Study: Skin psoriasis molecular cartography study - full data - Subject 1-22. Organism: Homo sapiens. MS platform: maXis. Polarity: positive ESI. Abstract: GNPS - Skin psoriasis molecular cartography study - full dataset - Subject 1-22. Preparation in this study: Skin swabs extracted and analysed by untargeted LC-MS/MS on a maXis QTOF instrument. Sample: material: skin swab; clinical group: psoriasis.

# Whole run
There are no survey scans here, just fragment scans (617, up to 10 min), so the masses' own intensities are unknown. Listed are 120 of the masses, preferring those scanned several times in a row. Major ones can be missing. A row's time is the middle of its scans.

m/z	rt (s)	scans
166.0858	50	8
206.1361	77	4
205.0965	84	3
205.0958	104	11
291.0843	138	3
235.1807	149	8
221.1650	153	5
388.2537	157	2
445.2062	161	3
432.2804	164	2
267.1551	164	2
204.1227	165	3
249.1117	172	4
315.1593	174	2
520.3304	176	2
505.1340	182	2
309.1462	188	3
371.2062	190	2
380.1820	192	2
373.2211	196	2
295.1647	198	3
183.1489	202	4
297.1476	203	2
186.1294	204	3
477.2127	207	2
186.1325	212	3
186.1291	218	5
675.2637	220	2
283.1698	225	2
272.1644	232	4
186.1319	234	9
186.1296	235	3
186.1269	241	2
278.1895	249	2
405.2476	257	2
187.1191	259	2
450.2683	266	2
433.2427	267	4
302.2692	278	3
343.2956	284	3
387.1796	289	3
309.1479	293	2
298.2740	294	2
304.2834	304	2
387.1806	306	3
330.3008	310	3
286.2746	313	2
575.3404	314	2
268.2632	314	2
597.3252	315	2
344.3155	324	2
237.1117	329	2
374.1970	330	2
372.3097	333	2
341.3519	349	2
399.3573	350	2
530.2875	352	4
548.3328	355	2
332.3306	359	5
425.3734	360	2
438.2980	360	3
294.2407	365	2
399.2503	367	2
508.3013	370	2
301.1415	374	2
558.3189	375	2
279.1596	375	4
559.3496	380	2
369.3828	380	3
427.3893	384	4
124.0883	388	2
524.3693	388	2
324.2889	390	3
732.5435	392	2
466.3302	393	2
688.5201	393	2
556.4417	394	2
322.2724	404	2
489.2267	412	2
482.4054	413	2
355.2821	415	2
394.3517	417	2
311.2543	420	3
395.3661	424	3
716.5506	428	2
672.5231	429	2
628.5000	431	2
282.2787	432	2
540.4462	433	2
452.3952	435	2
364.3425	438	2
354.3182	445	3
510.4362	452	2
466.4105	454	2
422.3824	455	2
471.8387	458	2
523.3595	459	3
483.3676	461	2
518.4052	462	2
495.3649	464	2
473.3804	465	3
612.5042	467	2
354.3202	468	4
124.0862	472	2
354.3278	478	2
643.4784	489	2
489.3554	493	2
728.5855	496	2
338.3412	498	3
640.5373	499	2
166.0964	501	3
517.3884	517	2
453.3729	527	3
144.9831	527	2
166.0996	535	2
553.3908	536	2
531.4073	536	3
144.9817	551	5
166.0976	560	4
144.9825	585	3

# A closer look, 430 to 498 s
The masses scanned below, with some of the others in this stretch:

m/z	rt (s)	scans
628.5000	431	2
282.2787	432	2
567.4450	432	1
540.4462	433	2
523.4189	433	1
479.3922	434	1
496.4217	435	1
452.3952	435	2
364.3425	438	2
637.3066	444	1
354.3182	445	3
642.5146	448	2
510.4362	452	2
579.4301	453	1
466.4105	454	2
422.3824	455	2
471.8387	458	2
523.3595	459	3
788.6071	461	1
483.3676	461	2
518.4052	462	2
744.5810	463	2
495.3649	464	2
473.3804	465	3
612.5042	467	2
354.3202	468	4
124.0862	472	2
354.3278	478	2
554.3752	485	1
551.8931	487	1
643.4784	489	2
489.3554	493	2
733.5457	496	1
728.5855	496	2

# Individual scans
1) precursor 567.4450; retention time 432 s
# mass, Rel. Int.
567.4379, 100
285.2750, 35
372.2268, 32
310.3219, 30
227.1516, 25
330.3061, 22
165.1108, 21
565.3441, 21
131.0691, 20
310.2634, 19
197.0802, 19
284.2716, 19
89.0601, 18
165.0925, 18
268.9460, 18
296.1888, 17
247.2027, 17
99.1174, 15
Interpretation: Fragments with one fitting formula: 99.1174 C7H15+, 89.0601 C4H9O2+. Often a marker: 89.0601 (polyethylene glycol unit); isomers are possible.

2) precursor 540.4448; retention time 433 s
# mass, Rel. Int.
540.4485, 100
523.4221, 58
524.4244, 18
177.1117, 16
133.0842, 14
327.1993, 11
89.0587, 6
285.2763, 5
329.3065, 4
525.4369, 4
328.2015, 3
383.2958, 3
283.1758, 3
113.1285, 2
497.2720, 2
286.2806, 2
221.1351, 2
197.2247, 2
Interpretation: [M+NH4]+ of C28H58O8; a weak lead is CCCCCCCCCCCCCCOCCOCCOCCOCCOCCOCCOCCO or something close to it.
Assigned peaks: m/z 283.1758 C12H27O7+; m/z 285.2763 C18H37O2+; m/z 327.1993 C14H31O8+; m/z 523.4221 C28H59O8+ loss of NH3; m/z 540.4485 C28H62NO8+ (precursor)

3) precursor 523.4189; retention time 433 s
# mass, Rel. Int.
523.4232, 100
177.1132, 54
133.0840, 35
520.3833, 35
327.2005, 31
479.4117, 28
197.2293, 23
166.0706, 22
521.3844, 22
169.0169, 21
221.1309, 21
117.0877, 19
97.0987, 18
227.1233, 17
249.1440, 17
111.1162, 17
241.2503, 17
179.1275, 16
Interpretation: Comes out with scan 2, and together they fit one molecule, C28H58O8, as [M+NH4]+ there and [M+H]+ here. The ion is then C28H59O8+.

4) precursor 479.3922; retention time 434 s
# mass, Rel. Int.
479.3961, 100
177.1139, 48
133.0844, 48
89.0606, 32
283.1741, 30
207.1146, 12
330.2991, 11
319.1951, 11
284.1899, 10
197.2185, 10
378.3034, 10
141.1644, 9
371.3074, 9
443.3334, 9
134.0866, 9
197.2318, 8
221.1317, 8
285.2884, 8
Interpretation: Best ion formula, uncertain: C26H55O7+. This scan alone may not settle the call.

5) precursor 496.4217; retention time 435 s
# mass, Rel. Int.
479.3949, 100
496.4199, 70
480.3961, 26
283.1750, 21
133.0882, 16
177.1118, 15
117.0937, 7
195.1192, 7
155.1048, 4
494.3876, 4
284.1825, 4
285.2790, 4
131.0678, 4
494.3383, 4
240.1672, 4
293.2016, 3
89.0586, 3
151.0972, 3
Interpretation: Best ion formula, uncertain: C26H58NO7+. This ion alone may not settle the call.
Assigned peaks: m/z 283.1750 C12H27O7+; m/z 479.3949 C26H55O7+ loss of NH3; m/z 496.4199 C26H58NO7+ (precursor)

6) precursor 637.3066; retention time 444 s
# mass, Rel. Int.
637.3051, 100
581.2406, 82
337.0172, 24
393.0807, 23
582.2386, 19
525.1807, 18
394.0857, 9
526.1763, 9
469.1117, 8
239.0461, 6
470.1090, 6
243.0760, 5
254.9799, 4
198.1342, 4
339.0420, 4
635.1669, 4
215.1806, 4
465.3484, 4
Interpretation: Best ion formula, uncertain: C33H51O8P2+.
Candidates for C33H50O8P2 [M+H]+, with the chance of each: CC(C)(C)c1ccc(OP2(=O)OCC3(CO2)COP(=O)(Oc2ccc(C(C)(C)C)cc2C(C)(C)C)OC3)c(C(C)(C)C)c1: 0.47; none of these: 0.53
Assigned peaks: m/z 215.1806 C16H23+; m/z 239.0461 C11H12O4P+; m/z 243.0760 C11H16O4P+; m/z 254.9799 C6H9O7P2+; m/z 525.1807 C25H35O8P2+ loss of C8H16; m/z 581.2406 C29H43O8P2+ loss of C4H8; m/z 637.3051 C33H51O8P2+ (precursor)

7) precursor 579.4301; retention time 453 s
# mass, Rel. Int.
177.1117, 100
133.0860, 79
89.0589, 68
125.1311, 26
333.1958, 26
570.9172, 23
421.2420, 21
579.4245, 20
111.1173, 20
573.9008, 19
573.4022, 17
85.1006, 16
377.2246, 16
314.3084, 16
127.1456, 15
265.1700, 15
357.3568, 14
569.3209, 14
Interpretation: Fragments with one fitting formula: 125.1311 C9H17+, 111.1173 C8H15+, 89.0589 C4H9O2+, 85.1006 C6H13+. Often a marker: 89.0589 (polyethylene glycol unit); isomers are possible.

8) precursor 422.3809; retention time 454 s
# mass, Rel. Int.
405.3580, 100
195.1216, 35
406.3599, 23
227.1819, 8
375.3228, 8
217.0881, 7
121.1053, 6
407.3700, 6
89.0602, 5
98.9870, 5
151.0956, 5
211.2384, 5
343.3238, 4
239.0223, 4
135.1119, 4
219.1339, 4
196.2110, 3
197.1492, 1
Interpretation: Best ion formula, uncertain: C23H52NO5+. This scan alone may not settle the call.
Candidates for C23H48O5 [M+NH4]+, with the chance of each: 2-[2-[2-(2-pentadecoxyethoxy)ethoxy]ethoxy]ethanol, CCCCCCCCCCCCCCCOCCOCCOCCOCCO: 0.24; none of these: 0.76
Assigned peaks: m/z 151.0956 C6H15O4+; m/z 195.1216 C8H19O5+; m/z 405.3580 C23H49O5+ loss of NH3

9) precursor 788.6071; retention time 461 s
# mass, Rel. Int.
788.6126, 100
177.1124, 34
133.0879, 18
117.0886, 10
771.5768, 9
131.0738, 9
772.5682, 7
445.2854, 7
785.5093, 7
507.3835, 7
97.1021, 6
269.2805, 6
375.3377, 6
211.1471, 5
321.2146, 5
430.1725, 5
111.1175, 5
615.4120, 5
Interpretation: Best ion formula, uncertain: C40H86NO13+.

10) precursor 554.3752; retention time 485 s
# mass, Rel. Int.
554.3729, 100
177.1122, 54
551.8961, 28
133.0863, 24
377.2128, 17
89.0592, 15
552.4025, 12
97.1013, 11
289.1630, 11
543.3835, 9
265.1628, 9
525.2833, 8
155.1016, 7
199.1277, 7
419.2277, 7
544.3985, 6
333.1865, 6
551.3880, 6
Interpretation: Fragments with one fitting formula: 133.0863 C6H13O3+, 97.1013 C7H13+, 89.0592 C4H9O2+. Often a marker: 133.0863 (polyethylene glycol unit), 89.0592 (polyethylene glycol unit); isomers are possible.

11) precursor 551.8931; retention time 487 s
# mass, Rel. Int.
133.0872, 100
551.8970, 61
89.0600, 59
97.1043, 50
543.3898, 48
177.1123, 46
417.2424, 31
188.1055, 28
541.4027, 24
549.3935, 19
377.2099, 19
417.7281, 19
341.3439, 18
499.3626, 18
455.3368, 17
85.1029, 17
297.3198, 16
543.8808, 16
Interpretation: Fragments with one fitting formula: 89.0600 C4H9O2+. Often a marker: 89.0600 (polyethylene glycol unit); isomers are possible.

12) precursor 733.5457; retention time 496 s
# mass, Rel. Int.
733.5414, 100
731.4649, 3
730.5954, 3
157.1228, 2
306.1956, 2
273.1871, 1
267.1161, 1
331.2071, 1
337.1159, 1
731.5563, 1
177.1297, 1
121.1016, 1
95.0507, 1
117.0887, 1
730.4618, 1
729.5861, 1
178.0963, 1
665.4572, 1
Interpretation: Best ion formula, uncertain: C38H78NaO11+. This ion alone may not settle the call.

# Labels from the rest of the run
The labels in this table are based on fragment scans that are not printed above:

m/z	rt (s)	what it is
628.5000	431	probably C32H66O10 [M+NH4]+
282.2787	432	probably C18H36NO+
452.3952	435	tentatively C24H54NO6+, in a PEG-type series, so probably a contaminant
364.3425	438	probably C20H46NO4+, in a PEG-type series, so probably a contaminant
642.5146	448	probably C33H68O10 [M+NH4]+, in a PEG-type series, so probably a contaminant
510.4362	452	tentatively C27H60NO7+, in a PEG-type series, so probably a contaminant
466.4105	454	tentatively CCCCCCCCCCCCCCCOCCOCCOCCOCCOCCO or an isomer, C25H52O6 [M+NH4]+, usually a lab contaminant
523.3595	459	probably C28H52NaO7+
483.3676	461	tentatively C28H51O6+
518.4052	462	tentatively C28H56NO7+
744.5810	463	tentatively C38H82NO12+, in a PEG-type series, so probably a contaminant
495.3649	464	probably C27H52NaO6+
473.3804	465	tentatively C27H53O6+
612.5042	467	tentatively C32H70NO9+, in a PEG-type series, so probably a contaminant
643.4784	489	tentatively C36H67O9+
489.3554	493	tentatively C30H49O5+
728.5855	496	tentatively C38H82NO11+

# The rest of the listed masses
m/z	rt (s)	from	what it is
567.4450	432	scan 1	unknown
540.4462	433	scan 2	tentatively CCCCCCCCCCCCCCOCCOCCOCCOCCOCCOCCOCCO or an isomer, C28H58O8 [M+NH4]+, usually a lab contaminant
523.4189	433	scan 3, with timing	probably [M+H]+ of the molecule that gives 540.4462 (tentatively CCCCCCCCCCCCCCOCCOCCOCCOCCOCCOCCOCCO or an isomer), usually a lab contaminant
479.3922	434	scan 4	tentatively C26H55O7+
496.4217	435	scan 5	tentatively C26H58NO7+, in a PEG-type series, so probably a contaminant
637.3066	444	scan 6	tentatively C33H51O8P2+
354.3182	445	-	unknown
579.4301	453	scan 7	unknown
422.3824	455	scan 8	tentatively C23H52NO5+, in a PEG-type series, so probably a contaminant
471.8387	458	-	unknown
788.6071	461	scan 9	tentatively C40H86NO13+, in a PEG-type series, so probably a contaminant
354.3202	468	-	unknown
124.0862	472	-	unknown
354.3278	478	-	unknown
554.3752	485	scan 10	unknown
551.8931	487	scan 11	unknown
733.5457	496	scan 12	tentatively C38H78NaO11+

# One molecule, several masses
- At 433 s, 2 masses probably come from one molecule, tentatively CCCCCCCCCCCCCCOCCOCCOCCOCCOCCOCCOCCO or an isomer (C28H58O8), usually a lab contaminant: 540.4462 [M+NH4]+ and 523.4189 [M+H]+.